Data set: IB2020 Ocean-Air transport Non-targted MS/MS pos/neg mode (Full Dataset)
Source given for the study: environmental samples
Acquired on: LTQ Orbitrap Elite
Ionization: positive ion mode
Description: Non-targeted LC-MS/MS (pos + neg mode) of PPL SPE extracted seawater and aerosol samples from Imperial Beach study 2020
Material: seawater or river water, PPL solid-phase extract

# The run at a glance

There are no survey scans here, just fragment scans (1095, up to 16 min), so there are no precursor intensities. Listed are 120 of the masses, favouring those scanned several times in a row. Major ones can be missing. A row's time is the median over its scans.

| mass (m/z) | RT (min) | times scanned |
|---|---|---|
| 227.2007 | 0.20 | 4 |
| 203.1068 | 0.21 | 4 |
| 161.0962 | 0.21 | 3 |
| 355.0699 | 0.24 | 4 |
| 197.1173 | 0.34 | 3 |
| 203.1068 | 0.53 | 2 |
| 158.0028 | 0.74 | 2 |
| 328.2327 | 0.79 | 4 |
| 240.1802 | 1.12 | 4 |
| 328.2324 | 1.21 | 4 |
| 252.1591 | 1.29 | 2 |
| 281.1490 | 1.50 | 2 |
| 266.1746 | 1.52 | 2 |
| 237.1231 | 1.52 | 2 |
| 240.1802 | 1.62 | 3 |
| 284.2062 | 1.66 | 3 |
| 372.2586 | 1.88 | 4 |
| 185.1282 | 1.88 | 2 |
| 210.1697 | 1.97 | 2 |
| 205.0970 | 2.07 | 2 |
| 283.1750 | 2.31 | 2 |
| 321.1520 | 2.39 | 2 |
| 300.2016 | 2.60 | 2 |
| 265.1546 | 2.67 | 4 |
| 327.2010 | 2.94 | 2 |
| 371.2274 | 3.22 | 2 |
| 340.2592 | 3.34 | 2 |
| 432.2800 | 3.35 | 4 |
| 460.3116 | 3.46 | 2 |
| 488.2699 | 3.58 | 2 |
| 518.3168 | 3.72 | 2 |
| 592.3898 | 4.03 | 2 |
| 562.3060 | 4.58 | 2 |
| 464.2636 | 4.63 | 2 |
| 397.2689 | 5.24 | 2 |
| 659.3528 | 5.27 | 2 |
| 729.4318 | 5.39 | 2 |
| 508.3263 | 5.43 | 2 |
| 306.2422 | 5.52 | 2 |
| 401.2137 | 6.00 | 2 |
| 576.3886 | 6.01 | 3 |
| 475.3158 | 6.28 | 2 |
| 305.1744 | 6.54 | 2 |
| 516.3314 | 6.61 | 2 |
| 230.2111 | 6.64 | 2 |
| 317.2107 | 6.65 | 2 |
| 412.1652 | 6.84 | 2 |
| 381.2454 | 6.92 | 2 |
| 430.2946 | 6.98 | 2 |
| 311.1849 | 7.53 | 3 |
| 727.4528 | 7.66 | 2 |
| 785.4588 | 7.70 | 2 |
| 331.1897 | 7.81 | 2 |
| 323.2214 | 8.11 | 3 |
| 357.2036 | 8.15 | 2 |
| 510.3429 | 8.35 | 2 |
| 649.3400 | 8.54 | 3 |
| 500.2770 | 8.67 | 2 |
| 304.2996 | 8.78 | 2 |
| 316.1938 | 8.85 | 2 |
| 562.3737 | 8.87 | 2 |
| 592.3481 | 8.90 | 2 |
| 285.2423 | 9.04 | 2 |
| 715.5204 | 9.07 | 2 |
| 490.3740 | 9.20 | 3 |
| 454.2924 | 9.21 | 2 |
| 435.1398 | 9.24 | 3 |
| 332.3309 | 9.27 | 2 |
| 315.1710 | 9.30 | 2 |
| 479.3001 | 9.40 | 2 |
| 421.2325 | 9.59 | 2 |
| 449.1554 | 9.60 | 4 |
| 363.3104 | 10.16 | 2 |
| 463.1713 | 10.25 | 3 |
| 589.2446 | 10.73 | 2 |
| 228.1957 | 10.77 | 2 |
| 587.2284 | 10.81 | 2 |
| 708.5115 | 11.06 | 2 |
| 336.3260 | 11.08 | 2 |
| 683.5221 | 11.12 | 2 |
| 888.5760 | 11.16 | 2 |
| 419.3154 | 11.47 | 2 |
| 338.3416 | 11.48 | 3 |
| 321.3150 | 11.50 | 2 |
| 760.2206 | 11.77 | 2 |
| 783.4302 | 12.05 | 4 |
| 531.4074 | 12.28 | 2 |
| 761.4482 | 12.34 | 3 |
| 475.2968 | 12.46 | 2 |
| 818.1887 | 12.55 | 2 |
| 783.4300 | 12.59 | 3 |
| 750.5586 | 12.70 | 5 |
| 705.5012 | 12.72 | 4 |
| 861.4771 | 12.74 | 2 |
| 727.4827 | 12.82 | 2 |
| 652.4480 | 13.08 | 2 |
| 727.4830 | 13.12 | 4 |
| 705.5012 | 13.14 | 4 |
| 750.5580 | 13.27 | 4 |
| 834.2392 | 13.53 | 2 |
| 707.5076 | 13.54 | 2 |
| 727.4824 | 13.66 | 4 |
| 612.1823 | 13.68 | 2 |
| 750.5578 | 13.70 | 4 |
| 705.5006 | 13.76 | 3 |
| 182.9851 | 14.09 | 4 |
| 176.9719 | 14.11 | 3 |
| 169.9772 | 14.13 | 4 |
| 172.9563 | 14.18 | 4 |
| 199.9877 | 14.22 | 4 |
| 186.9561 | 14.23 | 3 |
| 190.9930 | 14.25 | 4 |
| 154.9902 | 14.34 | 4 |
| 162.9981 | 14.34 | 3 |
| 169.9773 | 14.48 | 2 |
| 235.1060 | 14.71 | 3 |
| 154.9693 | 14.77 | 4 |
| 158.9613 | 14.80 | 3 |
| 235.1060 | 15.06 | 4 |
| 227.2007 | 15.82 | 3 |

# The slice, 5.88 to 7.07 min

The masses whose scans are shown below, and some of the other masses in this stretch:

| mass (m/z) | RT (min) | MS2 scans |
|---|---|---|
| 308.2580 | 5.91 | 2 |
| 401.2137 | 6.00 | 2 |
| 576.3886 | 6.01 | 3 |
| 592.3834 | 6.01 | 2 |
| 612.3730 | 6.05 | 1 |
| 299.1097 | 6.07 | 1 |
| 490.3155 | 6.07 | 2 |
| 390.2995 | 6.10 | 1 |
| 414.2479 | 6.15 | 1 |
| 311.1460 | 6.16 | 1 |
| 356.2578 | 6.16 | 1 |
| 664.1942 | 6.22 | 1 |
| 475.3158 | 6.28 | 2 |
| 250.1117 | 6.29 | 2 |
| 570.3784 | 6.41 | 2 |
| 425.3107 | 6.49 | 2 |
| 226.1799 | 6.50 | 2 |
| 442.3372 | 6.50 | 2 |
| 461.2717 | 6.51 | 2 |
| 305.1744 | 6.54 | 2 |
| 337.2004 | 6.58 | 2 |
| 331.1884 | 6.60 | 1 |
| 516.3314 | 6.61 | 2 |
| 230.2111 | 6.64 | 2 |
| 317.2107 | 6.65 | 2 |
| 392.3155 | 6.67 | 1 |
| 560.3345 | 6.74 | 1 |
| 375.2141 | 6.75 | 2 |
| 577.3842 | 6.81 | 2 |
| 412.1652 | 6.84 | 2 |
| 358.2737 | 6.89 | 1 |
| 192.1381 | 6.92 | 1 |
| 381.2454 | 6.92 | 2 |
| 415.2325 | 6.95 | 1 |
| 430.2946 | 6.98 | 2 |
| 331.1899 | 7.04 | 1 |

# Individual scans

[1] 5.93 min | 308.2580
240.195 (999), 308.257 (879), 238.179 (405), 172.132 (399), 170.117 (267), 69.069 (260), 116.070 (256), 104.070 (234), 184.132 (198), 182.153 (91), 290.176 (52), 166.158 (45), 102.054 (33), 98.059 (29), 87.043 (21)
The ion is C19H34NO2+. (p = 1.00).
Peak assignments: 308.257 precursor | 240.195 C14H26NO2+ loss of C5H8 | 238.179 C14H24NO2+ loss of C5H10 | 184.132 C10H18NO2+ | 182.153 C11H20NO+ | 172.132 C9H18NO2+ | 170.117 C9H16NO2+ | 166.158 C11H20N+ | 116.070 C5H10NO2+ | 104.070 C4H10NO2+ | 69.069 C5H9+

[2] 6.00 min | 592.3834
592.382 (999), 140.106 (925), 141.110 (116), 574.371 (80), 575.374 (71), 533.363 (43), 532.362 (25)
The ion is C33H54NO8+. (p = 0.91).
Peak assignments: 592.382 precursor | 574.371 C33H52NO7+ loss of H2O | 140.106 C8H14NO+

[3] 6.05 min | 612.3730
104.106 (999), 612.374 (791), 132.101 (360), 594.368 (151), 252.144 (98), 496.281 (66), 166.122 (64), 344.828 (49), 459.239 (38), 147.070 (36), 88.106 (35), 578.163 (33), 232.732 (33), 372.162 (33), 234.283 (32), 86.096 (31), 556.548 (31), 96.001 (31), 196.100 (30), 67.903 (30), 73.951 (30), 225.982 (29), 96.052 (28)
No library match. No formula scored well. Low-mass fragments fit 166.122 C10H16NO+, 132.101 C6H14NO2+, 104.106 C5H14NO+.

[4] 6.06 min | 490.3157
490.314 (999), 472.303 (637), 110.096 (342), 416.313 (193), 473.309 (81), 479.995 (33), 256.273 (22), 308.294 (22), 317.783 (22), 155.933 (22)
The ion is C28H44NO6+. (p = 0.99).
Peak assignments: 490.314 precursor | 472.303 C28H42NO5+ loss of H2O | 416.313 C26H42NO3+ loss of C2H2O3 | 110.096 C7H12N+

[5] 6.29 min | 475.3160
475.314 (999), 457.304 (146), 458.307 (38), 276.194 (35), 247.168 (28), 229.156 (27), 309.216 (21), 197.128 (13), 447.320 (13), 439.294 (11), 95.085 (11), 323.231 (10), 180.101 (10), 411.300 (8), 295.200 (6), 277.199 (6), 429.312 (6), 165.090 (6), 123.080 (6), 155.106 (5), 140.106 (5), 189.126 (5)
The ion is C27H43N2O5+. (p = 0.99).
Peak assignments: 475.314 precursor | 457.304 C27H41N2O4+ loss of H2O | 447.320 C26H43N2O4+ loss of CO | 439.294 C27H39N2O3+ loss of 2 H2O | 323.231 C18H31N2O3+ | 309.216 C17H29N2O3+ | 295.200 C16H27N2O3+ | 276.194 C17H26NO2+ | 247.168 C16H23O2+ | 197.128 C10H17N2O2+ | 180.101 C10H14NO2+ | 95.085 C7H11+

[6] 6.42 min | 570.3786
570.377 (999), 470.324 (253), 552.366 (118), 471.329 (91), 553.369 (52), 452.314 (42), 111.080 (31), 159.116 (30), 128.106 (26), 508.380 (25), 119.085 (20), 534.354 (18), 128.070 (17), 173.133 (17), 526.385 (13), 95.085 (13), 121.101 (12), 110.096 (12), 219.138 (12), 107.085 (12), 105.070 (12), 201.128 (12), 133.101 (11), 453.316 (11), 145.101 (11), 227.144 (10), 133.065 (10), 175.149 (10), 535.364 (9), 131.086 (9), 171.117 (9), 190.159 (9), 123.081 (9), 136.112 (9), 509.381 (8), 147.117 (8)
The ion is C34H52NO6+. (p = 0.93).
Peak assignments: 570.377 precursor | 552.366 C34H50NO5+ loss of H2O | 534.354 C34H48NO4+ loss of 2 H2O | 470.324 C29H44NO4+ | 452.314 C29H42NO3+ | 219.138 C14H19O2+ | 159.116 C12H15+ | 145.101 C11H13+ | 133.101 C10H13+ | 128.106 C7H14NO+ | 128.070 C6H10NO2+ | 121.101 C9H13+ | 119.085 C9H11+ | 111.080 C7H11O+ | 110.096 C7H12N+ | 107.085 C8H11+ | 105.070 C8H9+ | 95.085 C7H11+

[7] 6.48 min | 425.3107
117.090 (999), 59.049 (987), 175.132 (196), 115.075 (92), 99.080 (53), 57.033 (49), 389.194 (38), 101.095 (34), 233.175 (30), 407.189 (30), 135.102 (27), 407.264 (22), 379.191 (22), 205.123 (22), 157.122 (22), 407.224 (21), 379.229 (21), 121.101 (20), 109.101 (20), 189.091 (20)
Formula C21H44O8, ion [M+H]+. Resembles PPG (7) (CC(O)COC(C)COC(C)COC(C)COC(C)COC(C)COC(C)CO) but not peak for peak; possibly an isomer.
Peak assignments: 175.132 C9H19O3+ | 117.090 C6H13O2+ | 115.075 C6H11O2+ | 99.080 C6H11O+ | 59.049 C3H7O+ | 57.033 C3H5O+

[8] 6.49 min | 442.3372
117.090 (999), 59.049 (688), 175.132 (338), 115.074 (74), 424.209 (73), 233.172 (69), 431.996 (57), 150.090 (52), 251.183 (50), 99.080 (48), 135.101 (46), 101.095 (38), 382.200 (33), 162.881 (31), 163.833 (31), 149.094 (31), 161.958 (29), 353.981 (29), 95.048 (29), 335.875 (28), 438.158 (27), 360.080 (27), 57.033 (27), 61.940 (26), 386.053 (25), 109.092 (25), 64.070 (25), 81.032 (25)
Elutes with scan 7, and together they fit one molecule, C21H44O8, as [M+H]+ there and [M+NH4]+ here. Likely PPG (7), CC(O)COC(C)COC(C)COC(C)COC(C)COC(C)COC(C)CO (C21H44O8, [M+NH4]+). (p = 0.83).
Peak assignments: 175.132 C9H19O3+ | 150.090 C9H12NO+ | 135.101 C6H15O3+ | 117.090 C6H13O2+ | 115.074 C6H11O2+ | 99.080 C6H11O+ | 59.049 C3H7O+
Candidates for C21H44O8 [M+NH4]+, with the chance of each: PPG (7), CC(O)COC(C)COC(C)COC(C)COC(C)COC(C)COC(C)CO: 83% | CC(O)COCC(C)OCC(C)OCC(C)OCC(C)OCC(C)OCC(C)O: 3% | none of these: 14%

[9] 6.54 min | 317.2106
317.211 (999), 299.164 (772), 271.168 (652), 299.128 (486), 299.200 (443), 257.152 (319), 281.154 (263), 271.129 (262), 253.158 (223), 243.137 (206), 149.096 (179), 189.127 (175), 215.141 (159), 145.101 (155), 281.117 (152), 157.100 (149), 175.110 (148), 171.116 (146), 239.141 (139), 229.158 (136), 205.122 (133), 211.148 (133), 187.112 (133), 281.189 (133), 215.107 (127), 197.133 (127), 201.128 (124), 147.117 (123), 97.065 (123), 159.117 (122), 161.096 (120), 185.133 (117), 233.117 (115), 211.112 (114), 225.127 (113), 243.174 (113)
The ion is C20H29O3+.

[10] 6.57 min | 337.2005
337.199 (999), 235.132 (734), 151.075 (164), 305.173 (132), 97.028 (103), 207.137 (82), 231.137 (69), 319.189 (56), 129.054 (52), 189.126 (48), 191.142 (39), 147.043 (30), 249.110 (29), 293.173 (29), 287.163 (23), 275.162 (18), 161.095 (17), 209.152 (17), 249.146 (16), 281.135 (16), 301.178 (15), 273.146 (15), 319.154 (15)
The ion is C19H29O5+. (p = 1.00).
Peak assignments: 337.199 precursor | 319.189 C19H27O4+ loss of H2O | 305.173 C18H25O4+ loss of CH4O | 235.132 C14H19O3+ | 231.137 C15H19O2+ | 207.137 C13H19O2+ | 191.142 C13H19O+ | 189.126 C13H17O+ | 151.075 C9H11O2+ | 147.043 C9H7O2+ | 129.054 C6H9O3+ | 97.028 C5H5O2+

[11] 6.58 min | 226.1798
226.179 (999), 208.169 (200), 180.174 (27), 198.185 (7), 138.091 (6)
The ion is C13H24NO2+. (p = 0.99).
Peak assignments: 226.179 precursor | 208.169 C13H22NO+ loss of H2O | 180.174 C12H22N+ loss of CH2O2

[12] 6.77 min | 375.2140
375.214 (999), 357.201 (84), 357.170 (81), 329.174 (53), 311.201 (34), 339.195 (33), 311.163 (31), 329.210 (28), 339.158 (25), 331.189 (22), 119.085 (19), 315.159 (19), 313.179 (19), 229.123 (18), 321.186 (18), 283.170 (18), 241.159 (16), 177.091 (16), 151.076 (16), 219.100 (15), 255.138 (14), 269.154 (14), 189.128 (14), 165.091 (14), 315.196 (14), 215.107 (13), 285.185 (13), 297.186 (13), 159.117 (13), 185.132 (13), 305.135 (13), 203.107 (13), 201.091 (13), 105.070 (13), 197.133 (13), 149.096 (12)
Likely formula C20H32O5 ([M+Na]+, ion C20H32NaO5+).

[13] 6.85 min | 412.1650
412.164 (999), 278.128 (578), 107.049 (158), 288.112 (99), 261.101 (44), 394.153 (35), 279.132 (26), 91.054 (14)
[M+H]+, C25H21N3O3, OC(Cc1ccc(O)cc1)=Nc1ncc(-c2ccc(O)cc2)nc1Cc1ccccc1, Coelenteramide [level 2] Regioisomers cannot be ruled out by MS2.
Peak assignments: 412.164 precursor | 394.153 C25H20N3O2+ loss of H2O | 288.112 C18H14N3O+ | 278.128 C17H16N3O+ | 261.101 C17H13N2O+ from *c1ncc(-c2ccc(O)cc2)nc1Cc1ccccc1 | 107.049 C7H7O+ hydroxybenzyl | 91.054 C7H7+ benzyl/tropylium

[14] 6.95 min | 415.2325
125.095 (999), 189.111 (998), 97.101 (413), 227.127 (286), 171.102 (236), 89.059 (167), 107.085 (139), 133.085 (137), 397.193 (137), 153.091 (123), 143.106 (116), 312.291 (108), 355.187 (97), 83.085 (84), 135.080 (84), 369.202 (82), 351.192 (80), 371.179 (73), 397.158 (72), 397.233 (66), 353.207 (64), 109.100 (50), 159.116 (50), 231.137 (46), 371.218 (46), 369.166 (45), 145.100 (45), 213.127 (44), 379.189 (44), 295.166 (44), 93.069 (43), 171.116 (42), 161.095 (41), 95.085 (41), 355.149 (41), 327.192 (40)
The ion is C21H35O8+. (p = 0.96).
Peak assignments: 227.127 C12H19O4+ | 213.127 C15H17O+ | 189.111 C9H17O4+ | 171.116 C13H15+ | 171.102 C9H15O3+ | 161.095 C11H13O+ | 159.116 C12H15+ | 153.091 C9H13O2+ | 145.100 C11H13+ | 143.106 C8H15O2+ | 135.080 C9H11O+ | 133.085 C6H13O3+ | 125.095 C8H13O+ | 109.100 C8H13+ | 107.085 C8H11+ | 97.101 C7H13+ | 95.085 C7H11+ | 93.069 C7H9+ | 89.059 C4H9O2+ | 83.085 C6H11+

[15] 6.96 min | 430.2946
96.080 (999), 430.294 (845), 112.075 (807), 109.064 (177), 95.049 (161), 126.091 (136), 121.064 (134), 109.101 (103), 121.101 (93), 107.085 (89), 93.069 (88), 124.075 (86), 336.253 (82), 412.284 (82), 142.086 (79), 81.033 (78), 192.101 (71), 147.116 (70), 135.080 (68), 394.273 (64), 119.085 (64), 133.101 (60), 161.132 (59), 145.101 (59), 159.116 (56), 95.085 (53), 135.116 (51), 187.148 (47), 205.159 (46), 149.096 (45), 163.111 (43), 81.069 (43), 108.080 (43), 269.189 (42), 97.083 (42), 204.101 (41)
The ion is C26H40NO4+. (p = 1.00).
Peak assignments: 430.294 precursor | 394.273 C26H36NO2+ loss of 2 H2O | 336.253 C20H34NO3+ loss of C6H6O | 269.189 C19H25O+ | 205.159 C14H21O+ | 204.101 C12H14NO2+ | 192.101 C11H14NO2+ | 187.148 C14H19+ | 163.111 C11H15O+ | 161.132 C12H17+ | 159.116 C12H15+ | 149.096 C10H13O+ | 147.116 C11H15+ | 145.101 C11H13+ | 142.086 C7H12NO2+ | 135.116 C10H15+ | 135.080 C9H11O+ | 133.101 C10H13+ | 126.091 C7H12NO+ | 124.075 C7H10NO+ | 121.101 C9H13+ | 121.064 C8H9O+ | 119.085 C9H11+ | 112.075 C6H10NO+ | 109.101 C8H13+ | 109.064 C7H9O+ | 108.080 C7H10N+ | 107.085 C8H11+ | 96.080 C6H10N+ | 95.085 C7H11+ | 95.049 C6H7O+ | 93.069 C7H9+ | 81.069 C6H9+ | 81.033 C5H5O+

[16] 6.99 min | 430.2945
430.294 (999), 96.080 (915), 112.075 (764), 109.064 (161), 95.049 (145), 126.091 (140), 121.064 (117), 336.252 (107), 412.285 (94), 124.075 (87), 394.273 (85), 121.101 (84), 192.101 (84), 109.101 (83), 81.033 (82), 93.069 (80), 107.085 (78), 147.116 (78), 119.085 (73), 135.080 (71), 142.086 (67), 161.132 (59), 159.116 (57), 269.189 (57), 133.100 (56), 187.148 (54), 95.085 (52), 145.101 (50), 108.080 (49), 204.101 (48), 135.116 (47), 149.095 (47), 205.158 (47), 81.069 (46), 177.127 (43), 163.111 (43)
The ion is C26H40NO4+. (p = 1.00).
Peak assignments: 430.294 precursor | 394.273 C26H36NO2+ loss of 2 H2O | 336.252 C20H34NO3+ loss of C6H6O | 269.189 C19H25O+ | 205.158 C14H21O+ | 204.101 C12H14NO2+ | 192.101 C11H14NO2+ | 187.148 C14H19+ | 177.127 C12H17O+ | 163.111 C11H15O+ | 161.132 C12H17+ | 159.116 C12H15+ | 149.095 C10H13O+ | 147.116 C11H15+ | 145.101 C11H13+ | 142.086 C7H12NO2+ | 135.116 C10H15+ | 135.080 C9H11O+ | 133.100 C10H13+ | 126.091 C7H12NO+ | 124.075 C7H10NO+ | 121.101 C9H13+ | 121.064 C8H9O+ | 119.085 C9H11+ | 112.075 C6H10NO+ | 109.101 C8H13+ | 109.064 C7H9O+ | 108.080 C7H10N+ | 107.085 C8H11+ | 96.080 C6H10N+ | 95.085 C7H11+ | 95.049 C6H7O+ | 93.069 C7H9+ | 81.069 C6H9+ | 81.033 C5H5O+

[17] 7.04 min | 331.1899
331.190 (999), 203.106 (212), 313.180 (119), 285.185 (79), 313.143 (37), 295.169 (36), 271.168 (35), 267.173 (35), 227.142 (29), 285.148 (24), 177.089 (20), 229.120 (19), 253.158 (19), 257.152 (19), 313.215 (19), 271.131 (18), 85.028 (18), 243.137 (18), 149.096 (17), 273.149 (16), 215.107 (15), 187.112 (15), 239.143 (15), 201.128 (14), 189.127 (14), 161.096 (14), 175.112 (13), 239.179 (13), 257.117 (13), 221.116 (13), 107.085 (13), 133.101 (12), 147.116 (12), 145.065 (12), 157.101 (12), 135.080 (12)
The ion is C20H27O4+. (p = 0.99).
Peak assignments: 331.190 precursor | 271.168 C18H23O2+ loss of C2H4O2 | 271.131 C17H19O3+ loss of C3H8O | 267.173 C19H23O+ loss of CH2O2 + H2O | 257.152 C17H21O2+ loss of C3H6O2 | 257.117 C16H17O3+ loss of C4H10O | 253.158 C18H21O+ loss of C2H6O3 | 243.137 C16H19O2+ loss of C4H8O2 | 239.179 C18H23+ loss of C2H4O4 | 227.142 C16H19O+ | 221.116 C13H17O3+ | 203.106 C13H15O2+ | 189.127 C13H17O+ | 187.112 C13H15O+ | 157.101 C12H13+ | 149.096 C10H13O+ | 147.116 C11H15+ | 145.065 C10H9O+ | 135.080 C9H11O+ | 133.101 C10H13+ | 107.085 C8H11+ | 85.028 C4H5O2+

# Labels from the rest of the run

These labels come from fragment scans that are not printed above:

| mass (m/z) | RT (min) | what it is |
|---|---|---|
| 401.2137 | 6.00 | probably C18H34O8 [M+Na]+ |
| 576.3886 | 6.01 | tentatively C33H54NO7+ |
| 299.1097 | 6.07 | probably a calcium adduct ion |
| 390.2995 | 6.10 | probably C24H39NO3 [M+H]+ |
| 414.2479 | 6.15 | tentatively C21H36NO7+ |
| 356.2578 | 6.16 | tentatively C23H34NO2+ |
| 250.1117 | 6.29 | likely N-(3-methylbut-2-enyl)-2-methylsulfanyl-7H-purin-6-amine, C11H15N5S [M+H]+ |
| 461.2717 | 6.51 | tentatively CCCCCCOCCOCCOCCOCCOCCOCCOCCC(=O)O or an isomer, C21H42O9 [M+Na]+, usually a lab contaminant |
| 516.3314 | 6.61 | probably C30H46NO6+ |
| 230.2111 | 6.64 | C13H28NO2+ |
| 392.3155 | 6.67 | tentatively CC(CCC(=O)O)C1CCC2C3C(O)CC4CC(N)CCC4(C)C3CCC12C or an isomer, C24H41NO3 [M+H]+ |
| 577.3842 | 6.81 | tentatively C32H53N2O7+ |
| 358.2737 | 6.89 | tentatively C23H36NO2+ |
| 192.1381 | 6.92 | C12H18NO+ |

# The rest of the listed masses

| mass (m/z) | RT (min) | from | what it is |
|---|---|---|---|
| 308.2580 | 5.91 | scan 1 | C19H34NO2+ |
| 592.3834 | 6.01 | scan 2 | C33H54NO8+ |
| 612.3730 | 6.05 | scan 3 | not assigned |
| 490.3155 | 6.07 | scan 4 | C28H44NO6+ |
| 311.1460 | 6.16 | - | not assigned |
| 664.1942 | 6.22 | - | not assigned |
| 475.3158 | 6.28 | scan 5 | C27H43N2O5+ |
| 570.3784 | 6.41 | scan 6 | C34H52NO6+ |
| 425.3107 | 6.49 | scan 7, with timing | probably [M+H]+ of the molecule that gives 442.3372 (likely PPG (7)), usually a lab contaminant |
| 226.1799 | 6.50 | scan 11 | C13H24NO2+ |
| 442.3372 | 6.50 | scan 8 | likely PPG (7), C21H44O8 [M+NH4]+, usually a lab contaminant |
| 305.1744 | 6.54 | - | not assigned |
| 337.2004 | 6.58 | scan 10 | C19H29O5+ |
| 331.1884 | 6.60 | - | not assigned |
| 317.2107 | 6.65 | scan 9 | probably C20H29O3+ |
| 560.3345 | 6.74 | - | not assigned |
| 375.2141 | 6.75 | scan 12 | probably C20H32O5 [M+Na]+ |
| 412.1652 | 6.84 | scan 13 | putatively Coelenteramide, C25H21N3O3 [M+H]+ |
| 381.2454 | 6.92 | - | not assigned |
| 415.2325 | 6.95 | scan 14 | C21H35O8+ |
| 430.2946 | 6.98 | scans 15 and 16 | C26H40NO4+ |
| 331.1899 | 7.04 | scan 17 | C20H27O4+ |

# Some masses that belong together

- At 6.50 min, 2 masses probably come from one molecule, likely PPG (7) (C21H44O8), usually a lab contaminant: 442.3372 [M+NH4]+ and 425.3107 [M+H]+.